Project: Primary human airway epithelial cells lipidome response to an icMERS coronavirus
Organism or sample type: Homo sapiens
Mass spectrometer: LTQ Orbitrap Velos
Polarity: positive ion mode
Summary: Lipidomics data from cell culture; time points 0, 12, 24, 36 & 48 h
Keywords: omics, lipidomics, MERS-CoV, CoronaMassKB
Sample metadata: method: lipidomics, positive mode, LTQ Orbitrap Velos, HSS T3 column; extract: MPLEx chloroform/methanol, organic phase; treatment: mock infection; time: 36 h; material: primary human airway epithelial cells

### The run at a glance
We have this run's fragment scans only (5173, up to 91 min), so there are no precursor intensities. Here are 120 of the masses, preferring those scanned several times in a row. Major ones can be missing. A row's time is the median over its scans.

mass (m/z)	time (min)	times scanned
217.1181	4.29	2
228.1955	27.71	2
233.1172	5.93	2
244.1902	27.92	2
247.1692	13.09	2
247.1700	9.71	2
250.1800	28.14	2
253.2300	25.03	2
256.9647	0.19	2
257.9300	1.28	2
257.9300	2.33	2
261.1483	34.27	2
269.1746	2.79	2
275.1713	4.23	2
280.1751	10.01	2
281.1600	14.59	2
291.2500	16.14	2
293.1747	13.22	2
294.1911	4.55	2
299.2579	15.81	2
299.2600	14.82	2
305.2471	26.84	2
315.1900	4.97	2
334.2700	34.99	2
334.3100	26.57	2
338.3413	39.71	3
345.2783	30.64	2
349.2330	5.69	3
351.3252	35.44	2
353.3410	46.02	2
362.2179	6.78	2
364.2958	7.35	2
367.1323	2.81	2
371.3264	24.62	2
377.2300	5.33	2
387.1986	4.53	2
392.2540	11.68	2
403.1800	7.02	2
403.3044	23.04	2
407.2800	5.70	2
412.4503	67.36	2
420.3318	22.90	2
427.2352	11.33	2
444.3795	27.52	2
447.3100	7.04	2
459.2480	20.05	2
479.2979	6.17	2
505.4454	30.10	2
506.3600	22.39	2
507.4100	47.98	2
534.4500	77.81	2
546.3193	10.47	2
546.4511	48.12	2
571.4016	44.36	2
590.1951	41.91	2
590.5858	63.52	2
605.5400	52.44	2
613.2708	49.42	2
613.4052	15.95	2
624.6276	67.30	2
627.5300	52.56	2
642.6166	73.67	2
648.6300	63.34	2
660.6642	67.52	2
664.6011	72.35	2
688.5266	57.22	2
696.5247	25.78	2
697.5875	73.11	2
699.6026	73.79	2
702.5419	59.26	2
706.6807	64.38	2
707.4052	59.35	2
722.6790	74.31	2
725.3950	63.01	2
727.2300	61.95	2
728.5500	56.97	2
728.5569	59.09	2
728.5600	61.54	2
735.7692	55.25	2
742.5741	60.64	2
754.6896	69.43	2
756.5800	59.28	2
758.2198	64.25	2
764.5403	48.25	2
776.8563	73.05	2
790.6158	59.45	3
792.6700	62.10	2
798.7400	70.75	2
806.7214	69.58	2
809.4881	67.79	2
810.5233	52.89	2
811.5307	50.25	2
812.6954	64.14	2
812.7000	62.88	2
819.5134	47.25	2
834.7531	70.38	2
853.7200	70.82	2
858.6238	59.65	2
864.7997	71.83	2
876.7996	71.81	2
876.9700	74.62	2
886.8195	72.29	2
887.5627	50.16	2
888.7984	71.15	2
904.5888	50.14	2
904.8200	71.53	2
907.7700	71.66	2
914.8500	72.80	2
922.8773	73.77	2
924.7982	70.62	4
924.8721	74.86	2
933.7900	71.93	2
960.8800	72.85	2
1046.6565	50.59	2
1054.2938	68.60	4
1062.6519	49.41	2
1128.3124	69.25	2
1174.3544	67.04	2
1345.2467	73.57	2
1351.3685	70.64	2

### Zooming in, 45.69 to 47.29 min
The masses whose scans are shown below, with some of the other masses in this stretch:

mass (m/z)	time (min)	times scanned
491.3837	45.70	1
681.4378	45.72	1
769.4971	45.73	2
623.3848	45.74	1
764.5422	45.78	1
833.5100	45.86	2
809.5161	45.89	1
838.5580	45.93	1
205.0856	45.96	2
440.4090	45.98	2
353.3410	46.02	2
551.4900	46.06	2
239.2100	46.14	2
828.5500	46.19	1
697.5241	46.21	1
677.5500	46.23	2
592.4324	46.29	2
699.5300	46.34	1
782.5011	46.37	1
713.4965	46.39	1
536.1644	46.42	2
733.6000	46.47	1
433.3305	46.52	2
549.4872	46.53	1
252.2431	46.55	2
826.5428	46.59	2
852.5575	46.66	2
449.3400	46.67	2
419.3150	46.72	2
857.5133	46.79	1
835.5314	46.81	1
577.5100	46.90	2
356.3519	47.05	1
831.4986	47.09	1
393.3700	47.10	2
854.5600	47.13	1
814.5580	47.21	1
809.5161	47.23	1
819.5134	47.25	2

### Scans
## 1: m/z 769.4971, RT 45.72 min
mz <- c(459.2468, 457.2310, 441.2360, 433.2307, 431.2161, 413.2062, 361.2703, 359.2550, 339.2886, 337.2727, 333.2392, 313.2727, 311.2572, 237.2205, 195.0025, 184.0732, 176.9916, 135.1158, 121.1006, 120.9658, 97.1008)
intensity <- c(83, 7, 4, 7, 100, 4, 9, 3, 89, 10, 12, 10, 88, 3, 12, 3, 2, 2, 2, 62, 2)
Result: Ion formula probably C40H75NaO10P+. Confidence 0.69.
Assigned peaks:
195.0025 = C3H9NaO6P+
311.2572 = C19H35O3+
313.2727 = C19H37O3+
333.2392 = C19H34NaO3+
337.2727 = C21H37O3+
339.2886 = C21H39O3+
361.2703 = C21H38NaO3+
431.2161 = C19H37NaO7P+
433.2307 = C19H39NaO7P+
457.2310 = C21H39NaO7P+
459.2468 = C21H41NaO7P+

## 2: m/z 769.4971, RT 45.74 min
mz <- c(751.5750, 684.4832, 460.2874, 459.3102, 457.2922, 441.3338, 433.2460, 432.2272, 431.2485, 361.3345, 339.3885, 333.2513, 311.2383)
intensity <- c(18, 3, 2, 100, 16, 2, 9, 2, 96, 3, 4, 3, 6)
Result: Ion formula probably C40H75NaO10P+. Another ion of the same compound would help confirm this.

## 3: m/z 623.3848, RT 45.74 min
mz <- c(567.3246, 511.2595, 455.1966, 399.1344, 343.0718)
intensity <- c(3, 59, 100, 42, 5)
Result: Ranked ion formulas (unconfirmed): C38H56O5P+, score 0.31. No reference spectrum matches.

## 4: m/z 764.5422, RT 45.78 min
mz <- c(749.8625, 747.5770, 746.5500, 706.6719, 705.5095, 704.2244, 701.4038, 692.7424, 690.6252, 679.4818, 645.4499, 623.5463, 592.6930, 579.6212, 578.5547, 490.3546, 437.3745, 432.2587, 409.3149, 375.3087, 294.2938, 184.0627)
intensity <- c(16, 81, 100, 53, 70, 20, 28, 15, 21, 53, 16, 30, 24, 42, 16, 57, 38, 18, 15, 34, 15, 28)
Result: Ion formula probably C40H79NO10P+. This scan alone may not settle the call.

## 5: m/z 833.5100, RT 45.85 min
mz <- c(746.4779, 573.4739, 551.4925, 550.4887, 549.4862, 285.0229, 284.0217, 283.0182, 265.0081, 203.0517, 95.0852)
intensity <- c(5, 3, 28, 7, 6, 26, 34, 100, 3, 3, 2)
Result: Ion formula probably C41H79NaO13P+. Confidence 0.54.
Assigned peaks:
283.0182 = C6H13NaO9P+

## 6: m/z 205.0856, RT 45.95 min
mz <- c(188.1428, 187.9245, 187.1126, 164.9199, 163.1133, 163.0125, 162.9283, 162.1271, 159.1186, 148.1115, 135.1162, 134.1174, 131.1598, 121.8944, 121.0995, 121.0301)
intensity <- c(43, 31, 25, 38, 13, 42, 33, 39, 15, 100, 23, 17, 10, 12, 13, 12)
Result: Formula: undetermined. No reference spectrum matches.

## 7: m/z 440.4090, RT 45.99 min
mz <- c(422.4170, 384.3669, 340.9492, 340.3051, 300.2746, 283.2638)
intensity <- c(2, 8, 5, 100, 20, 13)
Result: Ion formula probably C27H54NO3+. This scan alone may not settle the call. Some main peaks are unassigned, so the spectrum may be mixed.

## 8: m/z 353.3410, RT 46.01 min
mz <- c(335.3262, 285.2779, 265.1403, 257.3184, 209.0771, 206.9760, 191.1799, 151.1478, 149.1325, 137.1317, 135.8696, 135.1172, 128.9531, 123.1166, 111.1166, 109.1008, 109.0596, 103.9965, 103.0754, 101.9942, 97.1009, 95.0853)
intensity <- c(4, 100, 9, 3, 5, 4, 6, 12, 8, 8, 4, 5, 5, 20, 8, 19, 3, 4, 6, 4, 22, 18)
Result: Likely formula C23H44O2 ([M+H]+, ion C23H45O2+). Confidence 0.88.
Assigned peaks:
95.0853 = C7H11+
97.1009 = C7H13+
103.0754 = C5H11O2+
109.1008 = C8H13+
111.1166 = C8H15+
123.1166 = C9H15+
135.1172 = C10H15+
137.1317 = C10H17+
149.1325 = C11H17+
151.1478 = C11H19+
191.1799 = C14H23+
285.2779 = C18H37O2+ (loss of C5H8)

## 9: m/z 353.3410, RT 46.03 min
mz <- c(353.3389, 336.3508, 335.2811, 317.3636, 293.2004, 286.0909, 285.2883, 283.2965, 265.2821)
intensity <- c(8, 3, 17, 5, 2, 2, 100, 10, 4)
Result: Ion formula C23H45O2+; adduct and structure open. This scan alone may not settle the call. Some main peaks are unassigned, so the spectrum may be mixed.

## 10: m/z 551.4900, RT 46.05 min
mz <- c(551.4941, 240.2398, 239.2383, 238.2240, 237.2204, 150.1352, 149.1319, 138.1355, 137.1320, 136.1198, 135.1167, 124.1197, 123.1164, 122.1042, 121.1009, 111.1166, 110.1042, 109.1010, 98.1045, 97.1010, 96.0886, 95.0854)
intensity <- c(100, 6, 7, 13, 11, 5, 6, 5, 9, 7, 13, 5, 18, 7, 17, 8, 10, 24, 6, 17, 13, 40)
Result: Small ions: 149.1319 C11H17+, 137.1320 C10H17+, 135.1167 C10H15+, 123.1164 C9H15+, 121.1009 C9H13+, 111.1166 C8H15+, 109.1010 C8H13+, 97.1010 C7H13+, 95.0854 C7H11+. Formula: undetermined. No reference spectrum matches.

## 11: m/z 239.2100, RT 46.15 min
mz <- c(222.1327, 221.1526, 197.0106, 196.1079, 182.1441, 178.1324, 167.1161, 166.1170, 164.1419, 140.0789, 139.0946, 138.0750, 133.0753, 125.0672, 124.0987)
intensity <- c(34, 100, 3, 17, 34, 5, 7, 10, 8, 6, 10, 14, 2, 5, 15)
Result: Ion formula C14H27N2O+; adduct and structure open. This scan alone may not settle the call. Some main peaks are unassigned, so the spectrum may be mixed.

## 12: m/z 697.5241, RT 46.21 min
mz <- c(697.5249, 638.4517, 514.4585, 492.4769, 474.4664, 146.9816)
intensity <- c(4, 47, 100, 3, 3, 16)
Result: Lipid SM 32:1;O2 (C37H75N2O6P, [M+Na]+); chains and positions are not fixed. Confidence 0.97.
Assigned peaks:
146.9816 = C2H5NaO4P+
638.4517 = C34H66NNaO6P+ (loss of C3H9N)
697.5249 = C37H75N2NaO6P+ (precursor)

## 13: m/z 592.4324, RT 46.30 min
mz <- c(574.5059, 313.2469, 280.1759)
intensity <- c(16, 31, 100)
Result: Ion formula C31H63NO7P+; adduct and structure open. This scan alone may not settle the call.

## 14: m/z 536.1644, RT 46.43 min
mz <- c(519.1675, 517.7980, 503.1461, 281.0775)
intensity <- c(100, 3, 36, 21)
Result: Reads as siloxane background ion. This scan alone may not settle the call. Confidence 0.93.

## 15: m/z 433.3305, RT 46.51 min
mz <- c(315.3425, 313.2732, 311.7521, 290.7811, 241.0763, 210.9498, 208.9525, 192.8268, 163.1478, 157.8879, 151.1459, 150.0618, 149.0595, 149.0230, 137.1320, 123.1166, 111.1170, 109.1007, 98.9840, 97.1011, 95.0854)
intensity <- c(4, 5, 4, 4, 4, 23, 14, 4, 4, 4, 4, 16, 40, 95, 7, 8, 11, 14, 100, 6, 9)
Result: Ion formula probably C27H45O4+. Confidence 0.58.
Chance of each structure for C27H44O4 [M+H]+:
16% 2-O-decyl 1-O-nonyl benzene-1,2-dicarboxylate, CCCCCCCCCCOC(=O)c1ccccc1C(=O)OCCCCCCCCC
84% not listed
Assigned peaks:
95.0854 = C7H11+
97.1011 = C7H13+
109.1007 = C8H13+
111.1170 = C8H15+
123.1166 = C9H15+
137.1320 = C10H17+
149.0230 = C8H5O3+
149.0595 = C9H9O2+
163.1478 = C12H19+
313.2732 = C19H37O3+

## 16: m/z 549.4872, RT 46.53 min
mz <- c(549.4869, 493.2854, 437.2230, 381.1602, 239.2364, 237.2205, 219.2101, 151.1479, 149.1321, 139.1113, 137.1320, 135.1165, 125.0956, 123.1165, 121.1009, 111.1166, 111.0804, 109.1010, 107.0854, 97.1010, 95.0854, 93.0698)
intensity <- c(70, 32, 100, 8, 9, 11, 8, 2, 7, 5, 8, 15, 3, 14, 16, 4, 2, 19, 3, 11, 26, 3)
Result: Small ions: 149.1321 C11H17+, 137.1320 C10H17+, 135.1165 C10H15+, 123.1165 C9H15+, 121.1009 C9H13+, 109.1010 C8H13+, 97.1010 C7H13+, 95.0854 C7H11+. Formula: undetermined. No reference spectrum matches.

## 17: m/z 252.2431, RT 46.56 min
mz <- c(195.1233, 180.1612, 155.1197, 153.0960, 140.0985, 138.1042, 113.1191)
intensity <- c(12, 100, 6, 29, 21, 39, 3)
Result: Ion formula C15H30N3+; adduct and structure open. This scan alone may not settle the call. Some main peaks are unassigned, so the spectrum may be mixed.

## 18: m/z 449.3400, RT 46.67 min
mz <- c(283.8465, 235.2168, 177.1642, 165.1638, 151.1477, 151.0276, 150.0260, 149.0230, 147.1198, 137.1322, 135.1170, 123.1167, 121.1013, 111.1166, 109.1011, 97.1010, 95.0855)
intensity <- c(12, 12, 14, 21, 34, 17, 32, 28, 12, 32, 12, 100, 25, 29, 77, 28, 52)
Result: Ranked ion formulas (unconfirmed): C31H45O2+, score 0.86. Under C31H45O2+: peaks explained: 177.1642 C13H21+, 165.1638 C12H21+, 151.1477 C11H19+, 137.1322 C10H17+, 135.1170 C10H15+, 123.1167 C9H15+, 121.1013 C9H13+, 111.1166 C8H15+, 109.1011 C8H13+, 97.1010 C7H13+, 95.0855 C7H11+. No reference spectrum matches.

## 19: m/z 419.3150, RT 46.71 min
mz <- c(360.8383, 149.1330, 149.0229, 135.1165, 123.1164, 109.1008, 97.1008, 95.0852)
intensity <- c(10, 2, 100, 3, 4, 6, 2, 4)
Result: Likely formula C26H42O4 ([M+H]+, ion C26H43O4+). Confidence 0.87. Likely class: Benzene and substituted derivatives.
Assigned peaks:
95.0852 = C7H11+
109.1008 = C8H13+
149.0229 = C8H5O3+

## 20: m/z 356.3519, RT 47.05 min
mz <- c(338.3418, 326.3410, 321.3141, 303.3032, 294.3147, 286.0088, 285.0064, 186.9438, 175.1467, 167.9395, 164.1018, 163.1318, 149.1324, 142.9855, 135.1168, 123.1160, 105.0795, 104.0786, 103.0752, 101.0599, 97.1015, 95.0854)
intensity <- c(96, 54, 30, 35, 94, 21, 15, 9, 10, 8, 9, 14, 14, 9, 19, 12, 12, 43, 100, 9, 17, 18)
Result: Likely formula C22H45NO2 ([M+H]+, ion C22H46NO2+). This scan alone may not settle the call. Confidence 0.76.
Assigned peaks:
95.0854 = C7H11+
97.1015 = C7H13+
101.0599 = C5H9O2+
103.0752 = C5H11O2+
123.1160 = C9H15+
135.1168 = C10H15+
149.1324 = C11H17+
294.3147 = C20H40N+ (loss of C2H6O2)
303.3032 = C22H39+ (loss of 2 H2O + NH3)
321.3141 = C22H41O+ (loss of H2O + NH3)
326.3410 = C21H44NO+ (loss of CH2O)
338.3418 = C22H44NO+ (loss of H2O)

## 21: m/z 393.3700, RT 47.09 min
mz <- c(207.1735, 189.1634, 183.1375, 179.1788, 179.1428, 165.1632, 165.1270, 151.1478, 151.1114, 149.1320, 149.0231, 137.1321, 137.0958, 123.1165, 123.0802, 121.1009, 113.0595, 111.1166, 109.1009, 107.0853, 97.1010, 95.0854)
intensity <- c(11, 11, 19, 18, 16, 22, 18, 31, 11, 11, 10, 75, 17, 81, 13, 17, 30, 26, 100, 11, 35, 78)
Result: Ion formula probably C26H49O2+. Confidence 0.82.
Assigned peaks:
95.0854 = C7H11+
97.1010 = C7H13+
107.0853 = C8H11+
109.1009 = C8H13+
111.1166 = C8H15+
113.0595 = C6H9O2+
121.1009 = C9H13+
123.0802 = C8H11O+
123.1165 = C9H15+
137.0958 = C9H13O+
137.1321 = C10H17+
149.1320 = C11H17+
151.1114 = C10H15O+
151.1478 = C11H19+
165.1270 = C11H17O+
165.1632 = C12H21+
179.1428 = C12H19O+
179.1788 = C13H23+
183.1375 = C11H19O2+
189.1634 = C14H21+
207.1735 = C14H23O+

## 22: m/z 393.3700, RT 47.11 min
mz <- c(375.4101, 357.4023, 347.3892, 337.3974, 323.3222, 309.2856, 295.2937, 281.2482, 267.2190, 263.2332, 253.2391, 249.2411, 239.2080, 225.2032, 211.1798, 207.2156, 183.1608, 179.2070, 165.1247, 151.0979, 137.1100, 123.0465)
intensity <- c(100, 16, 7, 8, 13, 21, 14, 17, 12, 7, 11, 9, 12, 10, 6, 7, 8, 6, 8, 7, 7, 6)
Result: Ion formula probably C26H49O2+. This scan alone may not settle the call. Some main peaks are unassigned, so the spectrum may be mixed.

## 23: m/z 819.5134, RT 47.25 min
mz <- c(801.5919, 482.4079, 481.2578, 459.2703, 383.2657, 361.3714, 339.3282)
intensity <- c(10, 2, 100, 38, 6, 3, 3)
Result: Ion formula probably C44H77NaO10P+. This scan alone may not settle the call.

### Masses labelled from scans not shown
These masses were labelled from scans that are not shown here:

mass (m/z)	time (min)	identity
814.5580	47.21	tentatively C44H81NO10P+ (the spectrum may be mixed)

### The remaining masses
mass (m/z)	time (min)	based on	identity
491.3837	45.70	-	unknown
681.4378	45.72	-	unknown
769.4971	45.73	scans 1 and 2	tentatively C40H75NaO10P+
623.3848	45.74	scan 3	unknown
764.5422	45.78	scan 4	tentatively C40H79NO10P+
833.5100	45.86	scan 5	tentatively C41H79NaO13P+
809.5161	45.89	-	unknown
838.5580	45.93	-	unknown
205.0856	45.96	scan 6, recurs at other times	unknown (perhaps background, or a peak's tail)
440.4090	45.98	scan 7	tentatively C27H54NO3+ (the spectrum may be mixed)
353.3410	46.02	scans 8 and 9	probably C23H44O2 [M+H]+
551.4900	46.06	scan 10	unknown
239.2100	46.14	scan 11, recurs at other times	probably C14H27N2O+ (the spectrum may be mixed) (perhaps background, or a peak's tail)
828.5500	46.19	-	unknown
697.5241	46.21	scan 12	SM 32:1;O2, C37H75N2O6P [M+Na]+
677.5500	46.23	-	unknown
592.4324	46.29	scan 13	probably C31H63NO7P+
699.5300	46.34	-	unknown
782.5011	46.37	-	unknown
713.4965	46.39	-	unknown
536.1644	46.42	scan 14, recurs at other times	probably a siloxane background ion (perhaps background, or a peak's tail)
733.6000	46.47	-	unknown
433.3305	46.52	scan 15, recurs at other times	tentatively C27H45O4+ (perhaps background, or a peak's tail)
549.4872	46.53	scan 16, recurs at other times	unknown (perhaps background, or a peak's tail)
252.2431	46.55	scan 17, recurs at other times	probably C15H30N3+ (the spectrum may be mixed) (perhaps background, or a peak's tail)
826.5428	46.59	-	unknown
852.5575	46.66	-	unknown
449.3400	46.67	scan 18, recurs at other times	unknown (perhaps background, or a peak's tail)
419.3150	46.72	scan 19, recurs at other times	probably C26H42O4 [M+H]+ (perhaps background, or a peak's tail)
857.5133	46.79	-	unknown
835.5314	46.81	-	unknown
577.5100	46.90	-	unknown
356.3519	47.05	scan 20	probably C22H45NO2 [M+H]+
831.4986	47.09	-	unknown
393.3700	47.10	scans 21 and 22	tentatively C26H49O2+
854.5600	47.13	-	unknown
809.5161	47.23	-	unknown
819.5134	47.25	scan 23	tentatively C44H77NaO10P+